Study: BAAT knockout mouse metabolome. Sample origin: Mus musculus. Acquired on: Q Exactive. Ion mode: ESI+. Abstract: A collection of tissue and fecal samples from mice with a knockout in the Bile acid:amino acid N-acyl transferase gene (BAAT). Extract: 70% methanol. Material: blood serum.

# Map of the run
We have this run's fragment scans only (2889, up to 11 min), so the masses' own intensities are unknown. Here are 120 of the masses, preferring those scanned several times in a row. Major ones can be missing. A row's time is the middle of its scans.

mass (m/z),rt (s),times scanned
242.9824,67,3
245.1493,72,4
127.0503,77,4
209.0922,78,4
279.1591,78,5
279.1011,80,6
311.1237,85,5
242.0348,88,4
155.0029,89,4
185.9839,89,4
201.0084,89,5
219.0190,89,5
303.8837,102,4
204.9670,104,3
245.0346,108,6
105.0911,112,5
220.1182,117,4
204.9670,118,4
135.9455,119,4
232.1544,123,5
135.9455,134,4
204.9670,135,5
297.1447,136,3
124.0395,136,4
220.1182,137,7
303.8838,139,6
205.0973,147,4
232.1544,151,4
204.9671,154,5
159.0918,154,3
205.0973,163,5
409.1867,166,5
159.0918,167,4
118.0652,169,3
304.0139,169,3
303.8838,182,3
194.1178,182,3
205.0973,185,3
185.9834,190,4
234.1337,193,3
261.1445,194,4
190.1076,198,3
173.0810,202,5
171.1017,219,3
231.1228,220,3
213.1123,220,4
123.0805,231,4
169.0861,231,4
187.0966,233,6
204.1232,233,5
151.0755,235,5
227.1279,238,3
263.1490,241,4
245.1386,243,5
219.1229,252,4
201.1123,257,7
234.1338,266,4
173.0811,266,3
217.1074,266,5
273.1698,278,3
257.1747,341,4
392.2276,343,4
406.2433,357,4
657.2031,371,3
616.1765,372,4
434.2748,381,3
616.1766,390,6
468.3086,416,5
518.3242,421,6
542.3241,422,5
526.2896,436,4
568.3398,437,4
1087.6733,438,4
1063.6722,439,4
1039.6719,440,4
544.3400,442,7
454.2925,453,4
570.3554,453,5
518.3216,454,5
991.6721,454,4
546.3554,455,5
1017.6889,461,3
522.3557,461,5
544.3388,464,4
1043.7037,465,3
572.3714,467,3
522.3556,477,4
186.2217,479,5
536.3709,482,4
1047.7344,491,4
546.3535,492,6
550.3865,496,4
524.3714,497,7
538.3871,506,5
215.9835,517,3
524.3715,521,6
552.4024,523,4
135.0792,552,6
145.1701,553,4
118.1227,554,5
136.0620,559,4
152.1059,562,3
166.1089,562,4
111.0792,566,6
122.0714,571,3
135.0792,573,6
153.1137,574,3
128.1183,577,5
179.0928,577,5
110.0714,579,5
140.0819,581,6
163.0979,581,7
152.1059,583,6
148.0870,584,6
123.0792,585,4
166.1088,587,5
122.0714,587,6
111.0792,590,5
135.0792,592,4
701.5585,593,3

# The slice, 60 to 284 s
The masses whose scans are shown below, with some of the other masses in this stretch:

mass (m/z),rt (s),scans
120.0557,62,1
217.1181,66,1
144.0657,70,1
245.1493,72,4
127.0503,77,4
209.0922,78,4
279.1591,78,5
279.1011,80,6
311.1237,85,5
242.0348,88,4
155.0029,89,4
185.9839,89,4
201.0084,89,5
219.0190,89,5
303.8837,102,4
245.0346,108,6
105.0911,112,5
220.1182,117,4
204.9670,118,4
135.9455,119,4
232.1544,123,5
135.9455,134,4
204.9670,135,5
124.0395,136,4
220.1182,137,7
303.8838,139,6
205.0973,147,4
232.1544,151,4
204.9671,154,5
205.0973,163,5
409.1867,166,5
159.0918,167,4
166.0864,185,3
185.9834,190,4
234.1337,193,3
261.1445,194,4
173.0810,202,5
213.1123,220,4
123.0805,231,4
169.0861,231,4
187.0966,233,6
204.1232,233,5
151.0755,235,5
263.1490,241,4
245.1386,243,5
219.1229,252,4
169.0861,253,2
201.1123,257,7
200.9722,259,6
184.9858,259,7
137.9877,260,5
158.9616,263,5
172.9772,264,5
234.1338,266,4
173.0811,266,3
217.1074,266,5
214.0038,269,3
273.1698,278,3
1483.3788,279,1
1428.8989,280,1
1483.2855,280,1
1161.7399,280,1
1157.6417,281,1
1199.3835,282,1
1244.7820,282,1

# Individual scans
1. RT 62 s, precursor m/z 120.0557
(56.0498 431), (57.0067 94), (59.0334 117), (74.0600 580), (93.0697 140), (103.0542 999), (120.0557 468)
Ion formula C6H6N3+; adduct and structure open. A better scan would help confirm this.

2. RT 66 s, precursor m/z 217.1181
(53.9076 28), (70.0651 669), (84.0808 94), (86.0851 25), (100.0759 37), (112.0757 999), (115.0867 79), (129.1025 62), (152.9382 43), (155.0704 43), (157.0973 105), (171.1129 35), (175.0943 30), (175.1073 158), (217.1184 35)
[M+H]+, C9H16N2O4, CC(=O)NCCCC(NC(C)=O)C(=O)O, 2,5-Bis(acetylamino)pentanoic acid [level 2] Stereochemistry is not determined. Belongs to Organic acids and derivatives / Carboxylic acids and derivatives.
Peaks:
70.0651 C4H8N+
84.0808 C5H10N+
112.0757 C6H10NO+
115.0867 C5H11N2O+
129.1025 C6H13N2O+ loss of C3H4O3
157.0973 C7H13N2O2+ loss of C2H4O2
171.1129 C8H15N2O2+ loss of CH2O2
175.1073 C7H15N2O3+ loss of C2H2O
217.1184 C9H17N2O4+ precursor

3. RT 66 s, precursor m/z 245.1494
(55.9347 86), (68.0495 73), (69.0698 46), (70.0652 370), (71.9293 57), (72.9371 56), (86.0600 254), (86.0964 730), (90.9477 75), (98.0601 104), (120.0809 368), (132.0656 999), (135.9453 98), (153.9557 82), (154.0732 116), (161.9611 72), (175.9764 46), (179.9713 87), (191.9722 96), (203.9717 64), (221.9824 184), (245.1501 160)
C11H21N2O4+; most likely C11H20N2O4 as [M+H]+. No structure assigned. Likely class: Carboxylic acids and derivatives.
Peaks:
68.0495 C4H6N+
69.0698 C5H9+
70.0652 C4H8N+
86.0600 C4H8NO+
86.0964 C5H12N+
98.0601 C5H8NO+
120.0809 C8H10N+
132.0656 C5H10NO3+
154.0732 C7H10N2O2+•
245.1501 C11H21N2O4+ precursor
Candidates for C11H20N2O4 [M+H]+, with the chance of each:
CC(C)CC(N)C(=O)N1CC(O)CC1C(=O)O, p=0.38
isoleucyl-hydroxyproline, CCC(C)C(N)C(=O)N1CC(O)CC1C(=O)O, p=0.20
none of these, p=0.42

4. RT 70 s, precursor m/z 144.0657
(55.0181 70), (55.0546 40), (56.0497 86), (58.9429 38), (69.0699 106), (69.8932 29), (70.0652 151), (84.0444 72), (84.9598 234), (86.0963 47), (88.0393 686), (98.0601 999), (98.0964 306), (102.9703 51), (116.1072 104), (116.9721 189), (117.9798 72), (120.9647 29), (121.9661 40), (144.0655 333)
Ion formula C6H10NO3+; adduct and structure open. Likely class: Carboxylic acids and derivatives.
Peaks:
55.0181 C3H3O+ loss of C3H7NO2
56.0497 C3H6N+ loss of C3H4O3
69.0699 C5H9+ loss of CHNO3
70.0652 C4H8N+ loss of C2H2O3
84.0444 C4H6NO+ loss of C2H4O2
88.0393 C3H6NO2+ loss of C3H4O
98.0601 C5H8NO+ loss of CH2O2
144.0655 C6H10NO3+ precursor

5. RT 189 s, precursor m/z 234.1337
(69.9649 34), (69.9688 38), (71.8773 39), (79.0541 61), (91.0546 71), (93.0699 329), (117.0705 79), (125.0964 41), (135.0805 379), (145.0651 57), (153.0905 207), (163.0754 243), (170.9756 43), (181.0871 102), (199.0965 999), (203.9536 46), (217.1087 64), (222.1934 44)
C10H20NO5+; most likely C10H16O5 as [M+NH4]+. No structure assigned.
Peaks:
79.0541 C6H7+
91.0546 C7H7+
93.0699 C7H9+
117.0705 C9H9+
125.0964 C8H13O+
135.0805 C9H11O+
145.0651 C10H9O+
153.0905 C9H13O2+
163.0754 C10H11O2+
199.0965 C10H15O4+ loss of H2O + NH3

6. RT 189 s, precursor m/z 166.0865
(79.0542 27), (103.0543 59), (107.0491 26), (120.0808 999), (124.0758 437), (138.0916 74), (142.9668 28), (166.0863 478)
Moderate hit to Phenylalanine, NC(Cc1ccccc1)C(=O)O; C9H11NO2 as [M+H]+. The formula is firmer than the structure. Class: Carboxylic acids and derivatives.
Peaks:
79.0542 C6H7+ loss of C3H5NO2
103.0543 C8H7+ loss of CH5NO2
107.0491 C7H7O+ loss of C2H5NO
120.0808 C8H10N+ loss of CH2O2
166.0863 C9H12NO2+ precursor

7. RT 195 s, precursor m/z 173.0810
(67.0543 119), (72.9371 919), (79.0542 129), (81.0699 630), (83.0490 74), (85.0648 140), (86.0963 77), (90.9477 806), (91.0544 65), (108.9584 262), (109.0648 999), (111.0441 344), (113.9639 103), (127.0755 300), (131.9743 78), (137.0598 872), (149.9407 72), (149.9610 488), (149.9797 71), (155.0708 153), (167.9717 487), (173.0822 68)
Ion formula C8H13O4+; adduct and structure open.
Peaks:
67.0543 C5H7+
79.0542 C6H7+ loss of C2H6O4
81.0699 C6H9+ loss of C2H4O4
83.0490 C5H7O+ loss of C3H6O3
85.0648 C5H9O+ loss of C3H4O3
91.0544 C7H7+
109.0648 C7H9O+ loss of CH2O2 + H2O
111.0441 C6H7O2+ loss of C2H6O2
127.0755 C7H11O2+ loss of CH2O2
137.0598 C8H9O2+ loss of 2 H2O
155.0708 C8H11O3+ loss of H2O
173.0822 C8H13O4+ precursor

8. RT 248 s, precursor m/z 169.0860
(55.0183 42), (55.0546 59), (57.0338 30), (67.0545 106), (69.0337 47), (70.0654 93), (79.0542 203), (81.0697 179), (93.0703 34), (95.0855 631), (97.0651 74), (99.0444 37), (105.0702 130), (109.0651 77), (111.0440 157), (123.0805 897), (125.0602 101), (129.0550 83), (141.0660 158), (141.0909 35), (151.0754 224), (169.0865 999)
Precursor loses H2O to 151.0754, CH2O2 to 123.0805, CH2O2 + H2O to 105.0702, C2H2O3 to 95.0855. Small ions: 141.0660 C6H9N2O2+, 129.0550 C6H9O3+, 125.0602 C7H9O2+, 123.0805 C8H11O+, 111.0440 C6H7O2+, 109.0651 C7H9O+, 105.0702 C8H9+, 97.0651 C6H9O+, 95.0855 C7H11+, 81.0697 C6H9+, 79.0542 C6H7+, 69.0337 C4H5O+, 67.0545 C5H7+, 55.0546 C4H7+.

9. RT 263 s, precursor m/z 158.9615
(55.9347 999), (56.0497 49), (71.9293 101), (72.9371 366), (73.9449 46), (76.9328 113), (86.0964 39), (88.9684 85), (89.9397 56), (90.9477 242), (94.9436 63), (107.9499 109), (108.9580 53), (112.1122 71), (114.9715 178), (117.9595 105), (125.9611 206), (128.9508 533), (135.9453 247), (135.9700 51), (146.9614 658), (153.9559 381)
Likely salt cluster ion.

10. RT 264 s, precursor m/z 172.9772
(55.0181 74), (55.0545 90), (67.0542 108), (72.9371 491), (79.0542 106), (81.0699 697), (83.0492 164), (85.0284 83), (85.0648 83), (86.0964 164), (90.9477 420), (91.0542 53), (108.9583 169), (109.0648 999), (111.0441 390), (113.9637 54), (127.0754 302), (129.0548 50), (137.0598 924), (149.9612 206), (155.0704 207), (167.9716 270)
Likely iron adduct ion: FeC4H7NO3+. A better scan would help confirm this.

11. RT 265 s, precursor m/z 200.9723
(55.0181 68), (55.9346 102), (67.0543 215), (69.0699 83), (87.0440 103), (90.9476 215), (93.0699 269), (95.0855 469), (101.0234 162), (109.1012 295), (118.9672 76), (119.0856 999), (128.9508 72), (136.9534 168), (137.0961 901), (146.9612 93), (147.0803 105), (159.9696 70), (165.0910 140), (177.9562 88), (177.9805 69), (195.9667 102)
Likely iron adduct ion: FeC5H7NO4+. A better scan would help confirm this.

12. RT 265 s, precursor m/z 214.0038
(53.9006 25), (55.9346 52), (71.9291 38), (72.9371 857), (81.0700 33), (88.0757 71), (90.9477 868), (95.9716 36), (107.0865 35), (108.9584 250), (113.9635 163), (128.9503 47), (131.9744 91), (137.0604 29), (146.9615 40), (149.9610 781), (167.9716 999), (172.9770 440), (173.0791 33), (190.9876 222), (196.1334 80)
Likely inorganic or metal-containing ion.

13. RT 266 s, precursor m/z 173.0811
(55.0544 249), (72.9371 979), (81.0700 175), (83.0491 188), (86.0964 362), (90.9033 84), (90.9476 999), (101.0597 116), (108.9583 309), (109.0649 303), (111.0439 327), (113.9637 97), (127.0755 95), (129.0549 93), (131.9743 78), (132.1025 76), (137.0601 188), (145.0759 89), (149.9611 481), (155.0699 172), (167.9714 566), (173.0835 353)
Precursor loses H2O to 155.0699, 2 H2O to 137.0601, CH2O2 + H2O to 109.0649. Small ions: 155.0699 C8H11O3+, 145.0759 C9H9N2+, 129.0549 C6H9O3+, 127.0755 C7H11O2+, 111.0439 C6H7O2+, 109.0649 C7H9O+, 101.0597 C5H9O2+, 83.0491 C5H7O+, 81.0700 C6H9+, 55.0544 C4H7+.

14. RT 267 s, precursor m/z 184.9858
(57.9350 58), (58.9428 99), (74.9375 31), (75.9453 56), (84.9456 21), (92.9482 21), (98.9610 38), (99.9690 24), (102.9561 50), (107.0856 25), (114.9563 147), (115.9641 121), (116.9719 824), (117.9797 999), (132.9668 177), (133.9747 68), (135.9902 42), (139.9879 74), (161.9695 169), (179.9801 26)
Likely inorganic or metal-containing ion.

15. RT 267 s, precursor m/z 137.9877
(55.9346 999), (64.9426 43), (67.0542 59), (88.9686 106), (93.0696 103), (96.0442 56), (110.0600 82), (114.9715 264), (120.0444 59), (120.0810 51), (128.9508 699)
Likely inorganic or metal-containing ion.

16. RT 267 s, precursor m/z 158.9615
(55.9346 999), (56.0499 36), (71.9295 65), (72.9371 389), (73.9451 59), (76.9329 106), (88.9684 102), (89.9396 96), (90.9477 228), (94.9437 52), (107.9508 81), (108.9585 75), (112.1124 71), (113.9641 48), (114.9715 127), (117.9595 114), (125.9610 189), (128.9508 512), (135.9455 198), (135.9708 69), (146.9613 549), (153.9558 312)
Likely salt cluster ion.

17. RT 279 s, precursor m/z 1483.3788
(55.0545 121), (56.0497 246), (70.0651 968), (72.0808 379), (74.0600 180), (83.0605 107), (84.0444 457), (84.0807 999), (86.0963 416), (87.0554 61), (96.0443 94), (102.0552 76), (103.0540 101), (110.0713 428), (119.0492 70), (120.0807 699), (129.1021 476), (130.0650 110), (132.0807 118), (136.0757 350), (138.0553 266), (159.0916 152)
Small ions: 159.0916 C10H11N2+, 138.0553 C7H8NO2+, 136.0757 C8H10NO+, 132.0807 C9H10N+, 130.0650 C9H8N+, 129.1021 C6H13N2O+, 120.0807 C8H10N+, 110.0713 C5H8N3+, 103.0540 C8H7+, 102.0552 C4H8NO2+, 96.0443 C5H6NO+, 87.0554 C3H7N2O+, 86.0963 C5H12N+, 84.0807 C5H10N+, 84.0444 C4H6NO+, 83.0605 C4H7N2+, 74.0600 C3H8NO+, 72.0808 C4H10N+, 70.0651 C4H8N+, 56.0497 C3H6N+, 55.0545 C4H7+. Commonly read as 159.0916 (tryptophan immonium), 136.0757 (tyrosine immonium), 120.0807 (phenylalanine immonium), though other structures fit.

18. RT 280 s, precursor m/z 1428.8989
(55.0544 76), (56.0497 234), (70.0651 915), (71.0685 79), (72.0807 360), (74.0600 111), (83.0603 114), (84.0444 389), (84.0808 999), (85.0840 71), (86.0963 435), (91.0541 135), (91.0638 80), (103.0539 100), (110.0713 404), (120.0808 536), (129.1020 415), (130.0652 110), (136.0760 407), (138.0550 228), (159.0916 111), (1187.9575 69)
Small ions: 159.0916 C10H11N2+, 138.0550 C7H8NO2+, 136.0760 C8H10NO+, 130.0652 C9H8N+, 129.1020 C6H13N2O+, 120.0808 C8H10N+, 110.0713 C5H8N3+, 103.0539 C8H7+, 91.0541 C7H7+, 86.0963 C5H12N+, 84.0808 C5H10N+, 84.0444 C4H6NO+, 83.0603 C4H7N2+, 74.0600 C3H8NO+, 72.0807 C4H10N+, 70.0651 C4H8N+, 56.0497 C3H6N+, 55.0544 C4H7+. Commonly read as 136.0760 (tyrosine immonium), 120.0808 (phenylalanine immonium), 110.0713 (histidine immonium), though other structures fit.

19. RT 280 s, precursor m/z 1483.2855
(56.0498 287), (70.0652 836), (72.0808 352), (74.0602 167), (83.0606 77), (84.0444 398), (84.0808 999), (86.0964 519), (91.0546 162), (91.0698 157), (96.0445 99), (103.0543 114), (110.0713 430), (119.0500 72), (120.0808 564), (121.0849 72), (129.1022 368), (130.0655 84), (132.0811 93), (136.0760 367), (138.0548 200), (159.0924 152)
Small ions: 138.0548 C7H8NO2+, 136.0760 C8H10NO+, 132.0811 C9H10N+, 130.0655 C9H8N+, 129.1022 C6H13N2O+, 120.0808 C8H10N+, 110.0713 C5H8N3+, 103.0543 C8H7+, 96.0445 C5H6NO+, 91.0546 C7H7+, 86.0964 C5H12N+, 84.0808 C5H10N+, 84.0444 C4H6NO+, 83.0606 C4H7N2+, 74.0602 C3H8NO+, 72.0808 C4H10N+, 70.0652 C4H8N+, 56.0498 C3H6N+. Commonly read as 136.0760 (tyrosine immonium), 120.0808 (phenylalanine immonium), 110.0713 (histidine immonium), though other structures fit.

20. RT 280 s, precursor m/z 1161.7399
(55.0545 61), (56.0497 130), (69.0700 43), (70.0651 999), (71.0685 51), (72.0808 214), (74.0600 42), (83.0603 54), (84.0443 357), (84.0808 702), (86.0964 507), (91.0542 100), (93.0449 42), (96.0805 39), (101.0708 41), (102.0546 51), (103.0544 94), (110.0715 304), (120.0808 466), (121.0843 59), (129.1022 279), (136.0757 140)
Small ions: 136.0757 C8H10NO+, 129.1022 C6H13N2O+, 120.0808 C8H10N+, 110.0715 C5H8N3+, 103.0544 C8H7+, 102.0546 C4H8NO2+, 91.0542 C7H7+, 86.0964 C5H12N+, 84.0808 C5H10N+, 84.0443 C4H6NO+, 83.0603 C4H7N2+, 72.0808 C4H10N+, 70.0651 C4H8N+, 56.0497 C3H6N+, 55.0545 C4H7+. Commonly read as 120.0808 (phenylalanine immonium), 110.0715 (histidine immonium), 86.0964 (leucine or isoleucine immonium), though other structures fit.

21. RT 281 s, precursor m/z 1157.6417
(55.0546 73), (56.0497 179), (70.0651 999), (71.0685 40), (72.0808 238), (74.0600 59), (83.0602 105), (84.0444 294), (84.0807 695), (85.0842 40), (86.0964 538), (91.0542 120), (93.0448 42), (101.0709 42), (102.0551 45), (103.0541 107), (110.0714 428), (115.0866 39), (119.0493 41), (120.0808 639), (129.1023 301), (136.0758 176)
Small ions: 136.0758 C8H10NO+, 129.1023 C6H13N2O+, 120.0808 C8H10N+, 110.0714 C5H8N3+, 103.0541 C8H7+, 91.0542 C7H7+, 86.0964 C5H12N+, 84.0807 C5H10N+, 84.0444 C4H6NO+, 83.0602 C4H7N2+, 74.0600 C3H8NO+, 72.0808 C4H10N+, 70.0651 C4H8N+, 56.0497 C3H6N+, 55.0546 C4H7+. Commonly read as 136.0758 (tyrosine immonium), 120.0808 (phenylalanine immonium), 110.0714 (histidine immonium), though other structures fit.

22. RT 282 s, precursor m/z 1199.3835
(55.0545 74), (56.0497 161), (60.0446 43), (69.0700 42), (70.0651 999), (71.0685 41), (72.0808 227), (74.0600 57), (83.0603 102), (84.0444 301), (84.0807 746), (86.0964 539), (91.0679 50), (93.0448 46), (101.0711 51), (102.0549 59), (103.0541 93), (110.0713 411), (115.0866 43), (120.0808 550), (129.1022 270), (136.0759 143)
Small ions: 136.0759 C8H10NO+, 129.1022 C6H13N2O+, 120.0808 C8H10N+, 110.0713 C5H8N3+, 103.0541 C8H7+, 102.0549 C4H8NO2+, 101.0711 C4H9N2O+, 86.0964 C5H12N+, 84.0807 C5H10N+, 84.0444 C4H6NO+, 83.0603 C4H7N2+, 74.0600 C3H8NO+, 72.0808 C4H10N+, 70.0651 C4H8N+, 56.0497 C3H6N+, 55.0545 C4H7+. Commonly read as 120.0808 (phenylalanine immonium), 110.0713 (histidine immonium), 86.0964 (leucine or isoleucine immonium), though other structures fit.

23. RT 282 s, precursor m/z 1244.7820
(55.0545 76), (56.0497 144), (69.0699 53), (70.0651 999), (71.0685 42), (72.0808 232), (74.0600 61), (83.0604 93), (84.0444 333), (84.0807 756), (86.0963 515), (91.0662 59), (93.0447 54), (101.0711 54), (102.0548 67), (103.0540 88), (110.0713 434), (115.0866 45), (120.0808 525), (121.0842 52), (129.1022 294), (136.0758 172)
Small ions: 136.0758 C8H10NO+, 129.1022 C6H13N2O+, 120.0808 C8H10N+, 110.0713 C5H8N3+, 103.0540 C8H7+, 102.0548 C4H8NO2+, 101.0711 C4H9N2O+, 93.0447 C5H5N2+, 86.0963 C5H12N+, 84.0807 C5H10N+, 84.0444 C4H6NO+, 83.0604 C4H7N2+, 74.0600 C3H8NO+, 72.0808 C4H10N+, 70.0651 C4H8N+, 69.0699 C5H9+, 56.0497 C3H6N+, 55.0545 C4H7+. Commonly read as 136.0758 (tyrosine immonium), 120.0808 (phenylalanine immonium), 110.0713 (histidine immonium), though other structures fit.

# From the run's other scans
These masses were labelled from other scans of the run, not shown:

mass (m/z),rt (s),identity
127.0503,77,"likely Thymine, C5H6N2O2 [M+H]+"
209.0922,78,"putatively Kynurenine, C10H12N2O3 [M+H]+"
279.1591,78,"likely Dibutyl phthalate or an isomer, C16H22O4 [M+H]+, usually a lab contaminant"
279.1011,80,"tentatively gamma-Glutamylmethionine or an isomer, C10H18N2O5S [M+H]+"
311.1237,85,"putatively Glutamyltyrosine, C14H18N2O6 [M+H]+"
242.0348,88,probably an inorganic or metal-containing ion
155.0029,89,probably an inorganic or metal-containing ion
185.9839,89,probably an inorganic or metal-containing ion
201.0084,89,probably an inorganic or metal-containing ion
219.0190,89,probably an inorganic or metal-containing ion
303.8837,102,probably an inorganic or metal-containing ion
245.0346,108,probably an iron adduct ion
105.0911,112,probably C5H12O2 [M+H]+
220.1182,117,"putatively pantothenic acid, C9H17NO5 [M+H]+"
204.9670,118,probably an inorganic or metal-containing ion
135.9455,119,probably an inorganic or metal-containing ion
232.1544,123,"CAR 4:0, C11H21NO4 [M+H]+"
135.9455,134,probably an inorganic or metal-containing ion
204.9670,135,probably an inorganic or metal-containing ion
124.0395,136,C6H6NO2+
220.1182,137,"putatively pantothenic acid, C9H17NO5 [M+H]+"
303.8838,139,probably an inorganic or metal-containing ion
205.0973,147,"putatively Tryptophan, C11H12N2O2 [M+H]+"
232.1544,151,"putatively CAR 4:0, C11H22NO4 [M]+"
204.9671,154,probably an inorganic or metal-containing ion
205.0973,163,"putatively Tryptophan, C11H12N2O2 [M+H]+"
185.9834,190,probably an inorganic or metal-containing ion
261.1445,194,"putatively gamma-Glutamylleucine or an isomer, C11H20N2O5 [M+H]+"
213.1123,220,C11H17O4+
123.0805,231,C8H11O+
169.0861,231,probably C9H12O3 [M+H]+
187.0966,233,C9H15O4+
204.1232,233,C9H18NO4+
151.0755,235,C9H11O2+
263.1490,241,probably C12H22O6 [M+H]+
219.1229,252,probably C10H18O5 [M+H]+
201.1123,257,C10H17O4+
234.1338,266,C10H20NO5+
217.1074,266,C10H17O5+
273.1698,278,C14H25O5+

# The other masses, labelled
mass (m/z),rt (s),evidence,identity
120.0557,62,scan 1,probably C6H6N3+
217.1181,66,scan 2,"putatively 2,5-Bis(acetylamino)pentanoic acid, C9H16N2O4 [M+H]+"
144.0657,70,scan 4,C6H10NO3+
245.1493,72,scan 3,probably C11H20N2O4 [M+H]+
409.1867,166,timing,probably [2M+H]+ of the molecule that gives 205.0973 (putatively Tryptophan)
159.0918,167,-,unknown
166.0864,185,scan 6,"tentatively Phenylalanine or an isomer, C9H11NO2 [M+H]+"
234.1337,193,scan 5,probably C10H16O5 [M+NH4]+
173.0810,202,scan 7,C8H13O4+
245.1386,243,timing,probably [M+H-H2O]+ of the molecule that gives 263.1490 (C12H22O6)
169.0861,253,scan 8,unknown
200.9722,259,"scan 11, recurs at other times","probably an iron adduct ion (perhaps background, or a peak's tail)"
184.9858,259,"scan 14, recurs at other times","probably an inorganic or metal-containing ion (perhaps background, or a peak's tail)"
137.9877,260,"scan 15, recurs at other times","probably an inorganic or metal-containing ion (perhaps background, or a peak's tail)"
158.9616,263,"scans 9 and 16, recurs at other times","probably a salt cluster ion (perhaps background, or a peak's tail)"
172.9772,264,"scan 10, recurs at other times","probably an iron adduct ion (perhaps background, or a peak's tail)"
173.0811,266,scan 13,unknown
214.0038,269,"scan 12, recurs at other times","probably an inorganic or metal-containing ion (perhaps background, or a peak's tail)"
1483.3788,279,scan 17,unknown
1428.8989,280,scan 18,unknown
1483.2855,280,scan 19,unknown
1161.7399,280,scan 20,unknown
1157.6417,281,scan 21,unknown
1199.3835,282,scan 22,unknown
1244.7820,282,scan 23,unknown

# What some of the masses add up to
- At 163 s, 2 masses probably come from one molecule, putatively Tryptophan (C11H12N2O2): 205.0973 [M+H]+ and 409.1867 [2M+H]+.
- At 241 s, 2 masses probably come from one molecule, C12H22O6: 263.1490 [M+H]+ and 245.1386 [M+H-H2O]+.